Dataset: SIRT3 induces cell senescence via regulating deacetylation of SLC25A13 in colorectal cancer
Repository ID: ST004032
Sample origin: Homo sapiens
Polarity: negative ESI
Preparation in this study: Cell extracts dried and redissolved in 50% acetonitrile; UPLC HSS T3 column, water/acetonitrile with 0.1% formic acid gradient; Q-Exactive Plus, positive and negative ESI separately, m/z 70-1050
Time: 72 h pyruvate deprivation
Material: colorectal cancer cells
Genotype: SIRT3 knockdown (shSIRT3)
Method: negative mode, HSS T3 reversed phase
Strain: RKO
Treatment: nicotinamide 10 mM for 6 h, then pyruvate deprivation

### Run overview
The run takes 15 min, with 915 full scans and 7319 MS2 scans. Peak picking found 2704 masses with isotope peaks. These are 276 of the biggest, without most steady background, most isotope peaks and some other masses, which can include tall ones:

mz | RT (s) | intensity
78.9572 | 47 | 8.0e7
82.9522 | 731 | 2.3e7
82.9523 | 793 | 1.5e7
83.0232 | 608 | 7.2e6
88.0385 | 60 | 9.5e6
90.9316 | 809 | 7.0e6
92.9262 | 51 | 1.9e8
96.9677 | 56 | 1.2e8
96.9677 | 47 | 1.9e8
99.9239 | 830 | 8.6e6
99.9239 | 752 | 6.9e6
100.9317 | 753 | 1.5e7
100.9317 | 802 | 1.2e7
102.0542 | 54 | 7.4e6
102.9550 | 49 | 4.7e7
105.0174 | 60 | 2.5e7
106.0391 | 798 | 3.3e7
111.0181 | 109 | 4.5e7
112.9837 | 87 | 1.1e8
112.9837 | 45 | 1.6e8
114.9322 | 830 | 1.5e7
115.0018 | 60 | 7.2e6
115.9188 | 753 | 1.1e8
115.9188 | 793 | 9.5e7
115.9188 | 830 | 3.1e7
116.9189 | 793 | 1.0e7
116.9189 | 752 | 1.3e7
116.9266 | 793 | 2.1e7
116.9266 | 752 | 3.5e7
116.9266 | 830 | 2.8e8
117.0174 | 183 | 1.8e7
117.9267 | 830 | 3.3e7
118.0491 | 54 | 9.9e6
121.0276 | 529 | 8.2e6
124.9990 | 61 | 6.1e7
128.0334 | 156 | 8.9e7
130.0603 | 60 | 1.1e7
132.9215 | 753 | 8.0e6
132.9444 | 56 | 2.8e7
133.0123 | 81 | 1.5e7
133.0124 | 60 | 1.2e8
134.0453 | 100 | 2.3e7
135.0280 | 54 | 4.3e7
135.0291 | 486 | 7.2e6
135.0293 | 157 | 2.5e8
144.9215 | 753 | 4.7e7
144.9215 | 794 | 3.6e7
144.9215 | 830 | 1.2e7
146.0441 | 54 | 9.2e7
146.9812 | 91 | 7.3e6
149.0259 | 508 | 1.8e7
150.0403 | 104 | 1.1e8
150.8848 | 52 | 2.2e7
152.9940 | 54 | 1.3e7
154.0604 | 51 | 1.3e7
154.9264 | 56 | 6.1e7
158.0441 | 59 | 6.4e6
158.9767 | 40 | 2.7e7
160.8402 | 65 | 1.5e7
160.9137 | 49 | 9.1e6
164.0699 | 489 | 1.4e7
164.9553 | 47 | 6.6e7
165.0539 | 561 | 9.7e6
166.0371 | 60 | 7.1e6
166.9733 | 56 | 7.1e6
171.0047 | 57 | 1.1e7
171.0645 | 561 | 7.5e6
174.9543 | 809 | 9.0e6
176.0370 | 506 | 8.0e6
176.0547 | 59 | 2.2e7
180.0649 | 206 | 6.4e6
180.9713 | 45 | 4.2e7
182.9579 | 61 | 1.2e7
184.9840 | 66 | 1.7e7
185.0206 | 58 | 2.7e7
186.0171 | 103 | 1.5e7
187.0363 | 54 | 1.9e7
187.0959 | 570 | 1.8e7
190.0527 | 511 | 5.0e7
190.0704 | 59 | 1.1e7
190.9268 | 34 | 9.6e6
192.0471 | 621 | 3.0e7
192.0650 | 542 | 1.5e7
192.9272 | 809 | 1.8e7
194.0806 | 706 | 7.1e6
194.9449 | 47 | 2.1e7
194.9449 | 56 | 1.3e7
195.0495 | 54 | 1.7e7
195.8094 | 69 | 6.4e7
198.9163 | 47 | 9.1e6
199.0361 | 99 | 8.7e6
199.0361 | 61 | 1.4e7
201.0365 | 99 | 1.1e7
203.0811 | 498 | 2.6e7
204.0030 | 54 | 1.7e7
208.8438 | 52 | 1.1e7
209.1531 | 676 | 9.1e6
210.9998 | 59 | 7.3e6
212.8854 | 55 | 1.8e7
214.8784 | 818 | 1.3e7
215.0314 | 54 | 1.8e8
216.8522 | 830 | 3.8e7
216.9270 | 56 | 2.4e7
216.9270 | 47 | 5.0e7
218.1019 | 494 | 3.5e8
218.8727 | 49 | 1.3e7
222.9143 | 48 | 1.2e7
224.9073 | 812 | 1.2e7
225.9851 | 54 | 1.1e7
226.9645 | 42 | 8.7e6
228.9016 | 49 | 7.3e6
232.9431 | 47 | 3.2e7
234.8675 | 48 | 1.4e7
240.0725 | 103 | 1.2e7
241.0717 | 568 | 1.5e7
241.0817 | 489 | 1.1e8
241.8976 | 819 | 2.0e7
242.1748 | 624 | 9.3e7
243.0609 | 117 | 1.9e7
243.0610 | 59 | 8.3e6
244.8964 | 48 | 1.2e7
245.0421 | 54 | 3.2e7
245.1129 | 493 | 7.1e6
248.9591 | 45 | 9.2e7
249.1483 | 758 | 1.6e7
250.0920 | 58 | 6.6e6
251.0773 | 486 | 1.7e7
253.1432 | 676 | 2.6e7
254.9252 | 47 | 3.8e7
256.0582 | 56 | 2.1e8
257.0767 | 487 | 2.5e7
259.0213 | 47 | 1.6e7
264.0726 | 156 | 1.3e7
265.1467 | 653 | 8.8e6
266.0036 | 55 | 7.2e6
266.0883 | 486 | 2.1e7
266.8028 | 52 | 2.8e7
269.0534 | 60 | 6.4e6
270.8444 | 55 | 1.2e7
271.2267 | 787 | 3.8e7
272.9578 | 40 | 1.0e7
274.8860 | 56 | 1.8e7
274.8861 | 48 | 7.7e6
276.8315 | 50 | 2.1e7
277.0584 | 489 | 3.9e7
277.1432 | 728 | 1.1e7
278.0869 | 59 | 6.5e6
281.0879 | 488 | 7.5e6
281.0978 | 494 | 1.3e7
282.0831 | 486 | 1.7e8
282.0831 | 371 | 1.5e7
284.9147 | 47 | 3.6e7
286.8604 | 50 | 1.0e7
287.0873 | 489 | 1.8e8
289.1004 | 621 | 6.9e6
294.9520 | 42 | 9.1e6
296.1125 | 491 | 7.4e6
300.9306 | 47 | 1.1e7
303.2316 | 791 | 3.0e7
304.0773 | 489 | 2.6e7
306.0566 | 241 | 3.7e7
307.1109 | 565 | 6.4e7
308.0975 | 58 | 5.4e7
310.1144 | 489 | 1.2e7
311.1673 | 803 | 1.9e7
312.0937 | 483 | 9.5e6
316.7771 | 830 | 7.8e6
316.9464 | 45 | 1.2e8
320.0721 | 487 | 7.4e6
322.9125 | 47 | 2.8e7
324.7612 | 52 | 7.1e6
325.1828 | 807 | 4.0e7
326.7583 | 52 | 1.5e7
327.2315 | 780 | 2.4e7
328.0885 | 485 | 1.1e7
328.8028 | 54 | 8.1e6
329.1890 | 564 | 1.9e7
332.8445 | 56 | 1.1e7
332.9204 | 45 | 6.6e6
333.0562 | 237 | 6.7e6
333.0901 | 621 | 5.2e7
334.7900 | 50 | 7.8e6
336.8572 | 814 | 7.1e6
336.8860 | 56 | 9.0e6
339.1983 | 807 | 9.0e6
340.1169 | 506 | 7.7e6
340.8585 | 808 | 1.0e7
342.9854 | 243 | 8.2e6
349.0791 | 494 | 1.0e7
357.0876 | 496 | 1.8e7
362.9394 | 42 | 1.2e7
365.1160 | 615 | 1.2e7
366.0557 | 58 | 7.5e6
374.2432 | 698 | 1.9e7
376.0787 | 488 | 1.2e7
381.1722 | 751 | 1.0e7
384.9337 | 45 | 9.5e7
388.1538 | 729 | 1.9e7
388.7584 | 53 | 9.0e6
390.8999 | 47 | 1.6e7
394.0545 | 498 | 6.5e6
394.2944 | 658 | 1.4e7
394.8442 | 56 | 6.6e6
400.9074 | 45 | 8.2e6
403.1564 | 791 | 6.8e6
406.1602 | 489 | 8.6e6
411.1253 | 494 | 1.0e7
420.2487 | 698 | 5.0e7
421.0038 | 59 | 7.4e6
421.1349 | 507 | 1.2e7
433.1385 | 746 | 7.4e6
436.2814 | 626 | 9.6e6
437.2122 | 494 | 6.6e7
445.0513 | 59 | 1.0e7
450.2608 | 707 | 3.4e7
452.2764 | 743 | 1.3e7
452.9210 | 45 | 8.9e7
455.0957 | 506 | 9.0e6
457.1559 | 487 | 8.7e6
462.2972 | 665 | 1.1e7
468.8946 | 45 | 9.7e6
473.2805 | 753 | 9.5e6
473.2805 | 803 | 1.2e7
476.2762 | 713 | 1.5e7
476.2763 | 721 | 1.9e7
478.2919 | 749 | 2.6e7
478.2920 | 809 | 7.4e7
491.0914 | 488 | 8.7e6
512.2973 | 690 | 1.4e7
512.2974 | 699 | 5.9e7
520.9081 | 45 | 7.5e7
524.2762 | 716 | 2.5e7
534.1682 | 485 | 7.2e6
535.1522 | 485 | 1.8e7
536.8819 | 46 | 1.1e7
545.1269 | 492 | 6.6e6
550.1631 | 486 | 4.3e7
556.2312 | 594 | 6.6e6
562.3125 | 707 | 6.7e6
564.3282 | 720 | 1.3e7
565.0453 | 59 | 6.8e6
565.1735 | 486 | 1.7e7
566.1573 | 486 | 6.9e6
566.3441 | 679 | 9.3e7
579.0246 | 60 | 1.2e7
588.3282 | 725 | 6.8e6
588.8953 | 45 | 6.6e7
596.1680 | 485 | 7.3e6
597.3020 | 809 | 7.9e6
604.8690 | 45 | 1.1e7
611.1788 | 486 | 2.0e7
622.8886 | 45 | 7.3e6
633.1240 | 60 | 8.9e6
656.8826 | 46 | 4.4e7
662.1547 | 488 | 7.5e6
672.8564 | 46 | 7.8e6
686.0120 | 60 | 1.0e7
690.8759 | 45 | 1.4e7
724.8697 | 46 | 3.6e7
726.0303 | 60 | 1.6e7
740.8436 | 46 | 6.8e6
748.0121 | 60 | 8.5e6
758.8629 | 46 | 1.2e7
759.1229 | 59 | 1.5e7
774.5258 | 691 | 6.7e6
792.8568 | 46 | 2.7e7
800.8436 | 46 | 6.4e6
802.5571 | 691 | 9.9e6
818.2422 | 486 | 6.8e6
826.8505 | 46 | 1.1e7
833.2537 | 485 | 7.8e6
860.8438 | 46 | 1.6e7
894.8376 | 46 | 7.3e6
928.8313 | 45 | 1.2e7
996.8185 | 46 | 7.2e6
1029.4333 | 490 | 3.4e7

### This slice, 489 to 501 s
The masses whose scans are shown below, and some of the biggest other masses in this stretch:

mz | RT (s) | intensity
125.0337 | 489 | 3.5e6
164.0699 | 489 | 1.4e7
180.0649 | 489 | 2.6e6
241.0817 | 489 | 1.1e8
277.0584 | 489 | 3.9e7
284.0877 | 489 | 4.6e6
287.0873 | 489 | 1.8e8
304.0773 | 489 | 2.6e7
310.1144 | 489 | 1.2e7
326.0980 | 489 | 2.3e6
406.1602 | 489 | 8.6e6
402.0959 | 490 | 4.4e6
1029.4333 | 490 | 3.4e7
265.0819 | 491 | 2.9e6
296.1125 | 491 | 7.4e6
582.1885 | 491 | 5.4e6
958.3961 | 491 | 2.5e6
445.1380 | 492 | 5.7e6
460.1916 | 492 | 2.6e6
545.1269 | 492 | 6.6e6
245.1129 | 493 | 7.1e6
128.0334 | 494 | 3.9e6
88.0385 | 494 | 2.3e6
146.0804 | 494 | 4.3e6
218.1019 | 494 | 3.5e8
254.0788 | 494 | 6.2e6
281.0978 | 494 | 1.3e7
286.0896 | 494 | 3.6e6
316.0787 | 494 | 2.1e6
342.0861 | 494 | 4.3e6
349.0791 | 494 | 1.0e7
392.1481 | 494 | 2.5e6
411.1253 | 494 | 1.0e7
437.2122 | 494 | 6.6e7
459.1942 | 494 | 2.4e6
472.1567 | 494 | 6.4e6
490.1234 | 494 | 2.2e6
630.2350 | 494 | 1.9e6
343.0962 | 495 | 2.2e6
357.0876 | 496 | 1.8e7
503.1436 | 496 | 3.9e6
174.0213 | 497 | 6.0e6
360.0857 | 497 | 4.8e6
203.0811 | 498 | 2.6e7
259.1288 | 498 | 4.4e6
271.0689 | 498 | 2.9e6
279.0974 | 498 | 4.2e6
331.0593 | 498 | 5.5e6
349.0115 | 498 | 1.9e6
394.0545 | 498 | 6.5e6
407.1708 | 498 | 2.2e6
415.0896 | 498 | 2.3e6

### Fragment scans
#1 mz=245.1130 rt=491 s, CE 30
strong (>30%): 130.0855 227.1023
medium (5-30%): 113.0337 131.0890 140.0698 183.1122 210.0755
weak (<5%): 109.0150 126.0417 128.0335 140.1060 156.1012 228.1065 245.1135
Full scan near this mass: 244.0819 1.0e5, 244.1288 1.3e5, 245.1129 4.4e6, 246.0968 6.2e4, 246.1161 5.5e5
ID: Ion formula C10H17N2O5-; adduct and structure open. This scan alone may not settle the call.

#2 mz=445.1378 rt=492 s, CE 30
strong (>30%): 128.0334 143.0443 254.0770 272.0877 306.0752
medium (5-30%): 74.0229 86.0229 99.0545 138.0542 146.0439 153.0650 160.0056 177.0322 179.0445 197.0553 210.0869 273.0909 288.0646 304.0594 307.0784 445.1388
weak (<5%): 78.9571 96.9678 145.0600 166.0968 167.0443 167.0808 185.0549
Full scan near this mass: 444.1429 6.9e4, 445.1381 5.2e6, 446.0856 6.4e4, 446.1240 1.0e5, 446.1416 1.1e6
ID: Ion C18H18FN8O5-; neutral C18H19FN8O5, RDBE 13; structure open.
Assigned peaks:
  m/z 445.1388 C18H18FN8O5- precursor
  m/z 306.0752 C13H11FN4O4-•
  m/z 288.0646 C13H9FN4O3-•
  m/z 272.0877 C11H10N7O2- (loss of C7H8FNO3)
  m/z 210.0869 C9H12N3O3-
  m/z 197.0553 C8H9N2O4-
  m/z 179.0445 C8H7N2O3-
  m/z 166.0968 C8H12N3O-
  m/z 138.0542 C7H8NO2-

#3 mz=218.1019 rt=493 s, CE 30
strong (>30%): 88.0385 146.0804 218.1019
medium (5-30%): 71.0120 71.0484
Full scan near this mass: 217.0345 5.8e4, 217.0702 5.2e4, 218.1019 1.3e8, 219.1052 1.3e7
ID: Ion formula C9H16NO5-; adduct and structure open.

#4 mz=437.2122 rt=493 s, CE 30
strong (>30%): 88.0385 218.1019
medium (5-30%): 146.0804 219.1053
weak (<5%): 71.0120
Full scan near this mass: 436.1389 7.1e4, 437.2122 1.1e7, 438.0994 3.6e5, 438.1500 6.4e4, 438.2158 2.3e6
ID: Comes out with scan 3, and the two masses fit one molecule, C9H17NO5, as [M-H]- there and [2M-H]- here. So this ion is probably C18H33N2O10-.
Assigned peaks:
  m/z 218.1019 C9H16NO5-
  m/z 146.0804 C6H12NO3-

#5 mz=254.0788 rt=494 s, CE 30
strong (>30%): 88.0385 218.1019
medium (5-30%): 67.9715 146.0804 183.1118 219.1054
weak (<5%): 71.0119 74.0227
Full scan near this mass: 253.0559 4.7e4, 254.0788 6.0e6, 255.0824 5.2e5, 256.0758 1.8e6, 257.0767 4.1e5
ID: Comes out with scan 3, and the two masses fit one molecule, C9H17NO5, as [M-H]- there and [M+Cl]- here. C9H17NO5, seen as [M+Cl]-; assigned to pantothenic acid, CC(C)(CO)C(O)C(=O)NCCC(=O)O. Confidence 0.90. Likely class: Organooxygen compounds. This ion alone may not settle the call.
Assigned peaks:
  m/z 218.1019 C9H16NO5- (loss of HCl)
  m/z 146.0804 C6H12NO3- from *NC(=O)C(O)C(C)(C)CO

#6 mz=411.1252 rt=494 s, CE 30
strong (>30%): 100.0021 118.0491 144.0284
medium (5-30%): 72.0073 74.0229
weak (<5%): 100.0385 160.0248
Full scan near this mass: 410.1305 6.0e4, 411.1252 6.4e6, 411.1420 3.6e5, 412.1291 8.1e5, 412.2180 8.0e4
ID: Likely N6-Threonylcarbamoyladenosine, CC(O)C(NC(=O)Nc1ncnc2c1ncn2C1OC(CO)C(O)C1O)C(=O)O (C15H20N6O8, [M-H]-). Confidence 0.86.
Possible structures for C15H20N6O8 [M-H]- (probability):
  N6-Threonylcarbamoyladenosine, CC(O)C(NC(=O)Nc1ncnc2c1ncn2C1OC(CO)C(O)C1O)C(=O)O: 86%
  something else: 14%

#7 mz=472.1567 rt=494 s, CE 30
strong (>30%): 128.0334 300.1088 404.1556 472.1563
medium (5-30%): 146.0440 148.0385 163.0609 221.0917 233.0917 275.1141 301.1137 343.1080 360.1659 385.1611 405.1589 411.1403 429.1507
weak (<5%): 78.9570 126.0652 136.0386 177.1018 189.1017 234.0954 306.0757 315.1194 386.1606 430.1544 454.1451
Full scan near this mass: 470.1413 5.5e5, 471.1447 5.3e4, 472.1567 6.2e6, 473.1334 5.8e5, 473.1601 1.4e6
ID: C20H22N7O7-; most likely C20H23N7O7 as [M-H]-. No structure assigned. Confidence 0.99.
Possible structures for C20H23N7O7 [M-H]- (probability):
  N=c1nc(O)c2c([nH]1)N=CC(CNc1ccc(C(=O)NC(CCC(=O)O)C(=O)O)cc1)N2CO: 14%
  CN1C(=O)c2nc(N)nc(=O)n2CC1CNc1ccc(C(=O)NC(CCC(=O)O)C(=O)O)cc1: 7%
  Nc1nc(O)c2c(n1)NC(CNc1ccc(C(=O)NC(CCC(=O)O)C(=O)O)cc1)CN2C=O: 4%
  something else: 75%
Assigned peaks:
  m/z 472.1563 C20H22N7O7- precursor
  m/z 454.1451 C20H20N7O6- (loss of H2O)
  m/z 429.1507 C19H21N6O6- (loss of HNCO)
  m/z 411.1403 C19H19N6O5- (loss of CH3NO2)
  m/z 404.1556 C18H22N5O6- (loss of C2N2O)
  m/z 385.1611 C18H21N6O4- (loss of C2HNO3)
  m/z 360.1659 C17H22N5O4- (loss of C3N2O3)
  m/z 300.1088 C14H14N5O3- (loss of C6H8N2O4)
  m/z 275.1141 C13H15N4O3- (loss of C7H7N3O4)
  m/z 233.0917 C12H13N2O3-
  m/z 221.0917 C11H13N2O3-
  m/z 189.1017 C11H13N2O-
  m/z 177.1018 C10H13N2O-
  m/z 148.0385 C8H6NO2-

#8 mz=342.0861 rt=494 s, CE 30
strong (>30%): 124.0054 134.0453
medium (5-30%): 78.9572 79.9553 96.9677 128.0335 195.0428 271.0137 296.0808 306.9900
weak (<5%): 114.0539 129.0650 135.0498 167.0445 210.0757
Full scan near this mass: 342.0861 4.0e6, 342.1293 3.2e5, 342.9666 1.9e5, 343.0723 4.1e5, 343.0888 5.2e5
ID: Ion formula C12H16N5O5S-; adduct and structure open.

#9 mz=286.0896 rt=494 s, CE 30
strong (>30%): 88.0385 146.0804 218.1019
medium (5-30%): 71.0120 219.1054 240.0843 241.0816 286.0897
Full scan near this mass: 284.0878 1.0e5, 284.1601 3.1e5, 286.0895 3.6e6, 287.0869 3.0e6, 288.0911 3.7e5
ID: Elutes with scan 5, and the two masses fit one molecule, C9H17NO5, as [M+Cl]- there and [M-H+HCOONa]- here. That would make the ion C10H17NNaO7-.
Assigned peaks:
  m/z 286.0897 C10H17NNaO7- precursor
  m/z 240.0843 C9H15NNaO5- (loss of CH2O2)
  m/z 218.1019 C9H16NO5- (loss of CHNaO2)
  m/z 146.0804 C6H12NO3- (loss of C4H5NaO4)

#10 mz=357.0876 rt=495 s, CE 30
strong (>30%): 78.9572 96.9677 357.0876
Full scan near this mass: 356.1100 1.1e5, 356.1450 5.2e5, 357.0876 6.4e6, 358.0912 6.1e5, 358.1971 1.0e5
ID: Ion formula probably C12H22ClN2O6S-. This ion alone may not settle the call. Some main peaks are unassigned, so the spectrum may be mixed.

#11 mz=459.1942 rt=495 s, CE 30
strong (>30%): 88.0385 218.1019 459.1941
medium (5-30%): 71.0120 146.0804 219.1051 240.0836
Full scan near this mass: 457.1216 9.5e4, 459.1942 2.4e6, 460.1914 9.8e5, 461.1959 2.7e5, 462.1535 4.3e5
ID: Comes out with scan 5, and together they fit one molecule, C9H17NO5, as [M+Cl]- there and [2M+Na-2H]- here. The ion is then C18H32N2NaO10-.
Assigned peaks:
  m/z 459.1941 C18H32N2NaO10- precursor
  m/z 240.0836 C9H15NNaO5-
  m/z 218.1019 C9H16NO5-
  m/z 146.0804 C6H12NO3-

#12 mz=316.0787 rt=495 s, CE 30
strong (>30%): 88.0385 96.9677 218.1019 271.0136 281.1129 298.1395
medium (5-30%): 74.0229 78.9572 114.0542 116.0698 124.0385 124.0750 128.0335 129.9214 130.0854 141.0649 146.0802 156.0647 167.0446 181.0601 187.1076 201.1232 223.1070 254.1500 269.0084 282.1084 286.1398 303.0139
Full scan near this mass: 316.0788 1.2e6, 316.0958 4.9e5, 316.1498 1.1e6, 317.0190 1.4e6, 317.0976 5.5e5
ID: Ion formula probably C9H19NO9P-. Some main peaks are unassigned, so the spectrum may be mixed. The spectrum may be mixed.

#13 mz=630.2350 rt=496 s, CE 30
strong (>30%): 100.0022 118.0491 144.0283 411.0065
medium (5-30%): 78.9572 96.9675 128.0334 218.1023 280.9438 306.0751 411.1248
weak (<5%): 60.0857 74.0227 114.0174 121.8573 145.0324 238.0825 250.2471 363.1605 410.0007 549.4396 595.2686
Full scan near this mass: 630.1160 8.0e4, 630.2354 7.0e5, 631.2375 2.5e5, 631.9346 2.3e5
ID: Unknown.

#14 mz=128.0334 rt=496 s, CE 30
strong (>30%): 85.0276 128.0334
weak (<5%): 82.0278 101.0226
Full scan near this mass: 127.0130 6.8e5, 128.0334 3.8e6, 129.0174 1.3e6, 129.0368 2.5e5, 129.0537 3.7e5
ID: Losses from the precursor: HCN to 101.0226, HNCO to 85.0276.

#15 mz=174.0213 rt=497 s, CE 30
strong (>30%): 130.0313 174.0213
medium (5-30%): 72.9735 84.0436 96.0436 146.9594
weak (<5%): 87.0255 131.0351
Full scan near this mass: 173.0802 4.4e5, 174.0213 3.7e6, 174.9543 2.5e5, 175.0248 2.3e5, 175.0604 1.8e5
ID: Ion formula probably C6H8NO3S-.

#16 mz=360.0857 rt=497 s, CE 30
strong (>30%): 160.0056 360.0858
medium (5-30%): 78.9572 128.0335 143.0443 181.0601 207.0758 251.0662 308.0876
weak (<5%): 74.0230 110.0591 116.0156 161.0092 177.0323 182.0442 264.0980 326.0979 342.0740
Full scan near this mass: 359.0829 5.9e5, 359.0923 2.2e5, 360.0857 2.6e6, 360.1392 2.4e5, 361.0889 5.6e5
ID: Ion formula probably C13H18N3O7S-. Confidence 0.69.
Possible structures for C13H19N3O7S [M-H]- (probability):
  O=C(O)CNC(=O)C1CSCCC(=O)NC(C(=O)O)CCC(=O)N1: 30%
  C=CC(=O)NC(CCC(=O)NC(CS)C(=O)NCC(=O)O)C(=O)O (in silico): 8%
  something else: 62%
Assigned peaks:
  m/z 360.0858 C13H18N3O7S- precursor
  m/z 326.0979 C13H16N3O7- (loss of H2S)
  m/z 308.0876 C13H14N3O6-
  m/z 264.0980 C12H14N3O4- (loss of CH4O3S)
  m/z 251.0662 C11H11N2O5- (loss of C2H7NO2S)
  m/z 207.0758 C10H11N2O3- (loss of C3H7NO4S)
  m/z 181.0601 C8H9N2O3- (loss of C5H9NO4S)
  m/z 160.0056 C5H6NO3S-
  m/z 143.0443 C5H7N2O3-

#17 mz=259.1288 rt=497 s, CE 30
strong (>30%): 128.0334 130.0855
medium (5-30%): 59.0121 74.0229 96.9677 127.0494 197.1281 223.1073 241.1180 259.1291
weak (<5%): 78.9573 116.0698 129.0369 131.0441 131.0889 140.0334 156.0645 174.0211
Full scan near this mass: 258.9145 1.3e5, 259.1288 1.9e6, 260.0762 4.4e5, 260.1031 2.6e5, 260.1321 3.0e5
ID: Ion formula C11H19N2O5-; adduct and structure open. This scan alone may not settle the call.

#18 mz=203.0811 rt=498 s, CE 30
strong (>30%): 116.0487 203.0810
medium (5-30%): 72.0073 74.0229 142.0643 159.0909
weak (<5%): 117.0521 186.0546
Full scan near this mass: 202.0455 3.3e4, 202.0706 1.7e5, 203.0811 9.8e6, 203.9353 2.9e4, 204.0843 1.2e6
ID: Ion formula C11H11N2O2-; adduct and structure open. This scan alone may not settle the call.

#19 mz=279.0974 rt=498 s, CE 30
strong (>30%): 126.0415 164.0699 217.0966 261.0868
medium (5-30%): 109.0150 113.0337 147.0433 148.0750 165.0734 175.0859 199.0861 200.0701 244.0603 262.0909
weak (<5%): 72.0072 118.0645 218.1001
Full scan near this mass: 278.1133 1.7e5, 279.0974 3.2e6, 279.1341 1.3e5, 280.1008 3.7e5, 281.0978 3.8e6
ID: Level 2: Asp-Phe | C13H16N2O5 | [M-H]- | NC(CC(=O)O)C(=O)NC(Cc1ccccc1)C(=O)O.
Assigned peaks:
  m/z 261.0868 C13H13N2O4- (loss of H2O)
  m/z 244.0603 C13H10NO4- (loss of H2O + NH3)
  m/z 217.0966 C12H13N2O2- (loss of CH2O3)
  m/z 200.0701 C12H10NO2- (loss of CH5NO3)
  m/z 199.0861 C12H11N2O- (loss of CH4O4)
  m/z 175.0859 C10H11N2O- (loss of C3H4O4)
  m/z 164.0699 C9H10NO2- from *NC(Cc1ccccc1)C(=O)O
  m/z 148.0750 C9H10NO- (loss of C4H5NO4)
  m/z 147.0433 C9H7O2- from *C(Cc1ccccc1)C(=O)O
  m/z 118.0645 C8H8N- (loss of C5H7NO5)

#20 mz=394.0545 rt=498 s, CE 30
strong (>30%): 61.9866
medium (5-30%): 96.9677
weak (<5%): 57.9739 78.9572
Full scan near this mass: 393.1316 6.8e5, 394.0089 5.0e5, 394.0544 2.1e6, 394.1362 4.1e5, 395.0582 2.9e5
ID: Reads as inorganic or metal-containing ion. Confidence 0.80.

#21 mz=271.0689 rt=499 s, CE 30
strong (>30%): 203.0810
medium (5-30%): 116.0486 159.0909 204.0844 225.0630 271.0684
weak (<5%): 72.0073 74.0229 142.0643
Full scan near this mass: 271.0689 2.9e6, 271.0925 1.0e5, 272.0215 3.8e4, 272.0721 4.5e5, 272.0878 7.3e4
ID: Elutes with scan 18, and together they fit one molecule, C11H12N2O2, as [M-H]- there and [M-H+HCOONa]- here. That would make the ion C12H12N2NaO4-.
Assigned peaks:
  m/z 271.0684 C12H12N2NaO4- precursor
  m/z 225.0630 C11H10N2NaO2- (loss of CH2O2)
  m/z 203.0810 C11H11N2O2- (loss of CHNaO2)
  m/z 159.0909 C10H11N2- (loss of C2HNaO4)

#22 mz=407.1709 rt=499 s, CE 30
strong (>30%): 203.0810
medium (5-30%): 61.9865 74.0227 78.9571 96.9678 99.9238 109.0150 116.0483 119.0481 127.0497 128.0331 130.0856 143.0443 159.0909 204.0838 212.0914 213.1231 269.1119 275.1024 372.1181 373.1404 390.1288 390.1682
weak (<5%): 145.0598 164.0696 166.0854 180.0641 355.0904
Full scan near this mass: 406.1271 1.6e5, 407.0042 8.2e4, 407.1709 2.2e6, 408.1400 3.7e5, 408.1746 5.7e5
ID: Comes out with scan 18, and the two masses fit one molecule, C11H12N2O2, as [M-H]- there and [2M-H]- here. The ion is then C22H23N4O4-.
Assigned peaks:
  m/z 373.1404 C22H19N3O3-•
  m/z 275.1024 C14H15N2O4- (loss of C8H8N2)
  m/z 213.1231 C10H17N2O3- (loss of C12H6N2O)
  m/z 212.0914 C10H14NO4- (loss of C12H9N3)
  m/z 203.0810 C11H11N2O2-
  m/z 159.0909 C10H11N2-
  m/z 127.0497 C5H7N2O2-

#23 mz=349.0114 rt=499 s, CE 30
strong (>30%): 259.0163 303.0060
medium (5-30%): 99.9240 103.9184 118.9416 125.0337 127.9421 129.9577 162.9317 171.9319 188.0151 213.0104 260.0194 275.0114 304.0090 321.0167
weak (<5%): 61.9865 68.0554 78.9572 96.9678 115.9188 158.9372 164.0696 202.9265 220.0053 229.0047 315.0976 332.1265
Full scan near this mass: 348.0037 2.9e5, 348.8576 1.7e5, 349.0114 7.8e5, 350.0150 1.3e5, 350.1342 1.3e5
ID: Losses from the precursor: CO to 321.0167, CH2O2 to 303.0060, C2H2O3 to 275.0114.

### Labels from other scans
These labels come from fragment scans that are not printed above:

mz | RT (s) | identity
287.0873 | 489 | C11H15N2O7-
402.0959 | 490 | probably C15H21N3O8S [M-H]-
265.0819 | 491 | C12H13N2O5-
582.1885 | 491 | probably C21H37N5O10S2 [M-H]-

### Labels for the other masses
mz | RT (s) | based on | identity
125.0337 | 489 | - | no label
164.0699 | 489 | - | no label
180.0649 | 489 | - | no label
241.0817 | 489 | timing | probably [M-H]- of the molecule that gives 287.0873 (C10H14N2O5)
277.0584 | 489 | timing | probably [M+Cl]- of the molecule that gives 287.0873 (C10H14N2O5)
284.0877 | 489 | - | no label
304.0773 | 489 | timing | probably [M+NO3]- of the molecule that gives 287.0873 (C10H14N2O5)
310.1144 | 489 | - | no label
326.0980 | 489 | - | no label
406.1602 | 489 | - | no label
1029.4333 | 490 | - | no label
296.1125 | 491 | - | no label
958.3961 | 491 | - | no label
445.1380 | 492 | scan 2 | C18H18FN8O5-
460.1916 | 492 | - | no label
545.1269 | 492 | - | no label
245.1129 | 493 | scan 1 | probably C10H17N2O5-
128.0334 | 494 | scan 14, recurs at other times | no label (perhaps background, or a peak's tail)
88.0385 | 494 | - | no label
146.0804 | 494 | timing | probably an in-source fragment of the molecule that gives 254.0788 (likely pantothenic acid)
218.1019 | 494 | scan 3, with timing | probably [M-H]- of the molecule that gives 254.0788 (likely pantothenic acid)
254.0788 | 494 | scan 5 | likely pantothenic acid, C9H17NO5 [M+Cl]-
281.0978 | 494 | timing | probably [M+NO3]- of the molecule that gives 254.0788 (likely pantothenic acid)
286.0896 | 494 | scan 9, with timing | probably [M-H+HCOONa]- of the molecule that gives 254.0788 (likely pantothenic acid)
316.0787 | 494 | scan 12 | tentatively C9H19NO9P- (the spectrum may be mixed)
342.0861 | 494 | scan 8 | probably C12H16N5O5S-
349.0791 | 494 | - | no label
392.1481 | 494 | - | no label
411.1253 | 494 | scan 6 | likely N6-Threonylcarbamoyladenosine, C15H20N6O8 [M-H]-
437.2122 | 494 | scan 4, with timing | probably [2M-H]- of the molecule that gives 254.0788 (likely pantothenic acid)
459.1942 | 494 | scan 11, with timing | probably [2M+Na-2H]- of the molecule that gives 254.0788 (likely pantothenic acid)
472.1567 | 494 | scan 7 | probably C20H23N7O7 [M-H]-
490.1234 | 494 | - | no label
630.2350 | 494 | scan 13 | no label
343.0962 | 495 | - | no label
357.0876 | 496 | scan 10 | tentatively C12H22ClN2O6S- (the spectrum may be mixed)
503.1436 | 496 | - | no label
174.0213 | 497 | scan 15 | tentatively C6H8NO3S-
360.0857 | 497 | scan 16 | tentatively C13H18N3O7S-
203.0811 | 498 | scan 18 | probably C11H11N2O2-, which with 271.0689 and 407.1708 fits [M-H]- of C11H12N2O2
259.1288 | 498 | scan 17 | probably C11H19N2O5-
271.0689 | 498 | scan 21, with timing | probably [M-H+HCOONa]- of the molecule that gives 203.0811 (C11H12N2O2)
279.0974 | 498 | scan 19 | putatively Asp-Phe, C13H16N2O5 [M-H]-
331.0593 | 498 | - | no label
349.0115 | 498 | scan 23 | no label
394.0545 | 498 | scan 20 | probably an inorganic or metal-containing ion
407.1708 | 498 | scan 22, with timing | probably [2M-H]- of the molecule that gives 203.0811 (C11H12N2O2)
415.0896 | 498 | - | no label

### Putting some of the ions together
- At 489 s, 4 masses probably come from one molecule, C10H14N2O5: 287.0873 [M+HCOO]-, 241.0817 [M-H]-, 277.0584 [M+Cl]- and 304.0773 [M+NO3]-.
- At 494 s, 7 masses probably come from one molecule, likely pantothenic acid (C9H17NO5): 254.0788 [M+Cl]-, 218.1019 [M-H]-, 281.0978 [M+NO3]-, 286.0896 [M-H+HCOONa]-, 437.2122 [2M-H]-, 459.1942 [2M+Na-2H]- and 146.0804 fragment.
- At 498 s, 3 masses probably come from one molecule, C11H12N2O2: 203.0811 [M-H]-, 271.0689 [M-H+HCOONa]- and 407.1708 [2M-H]-.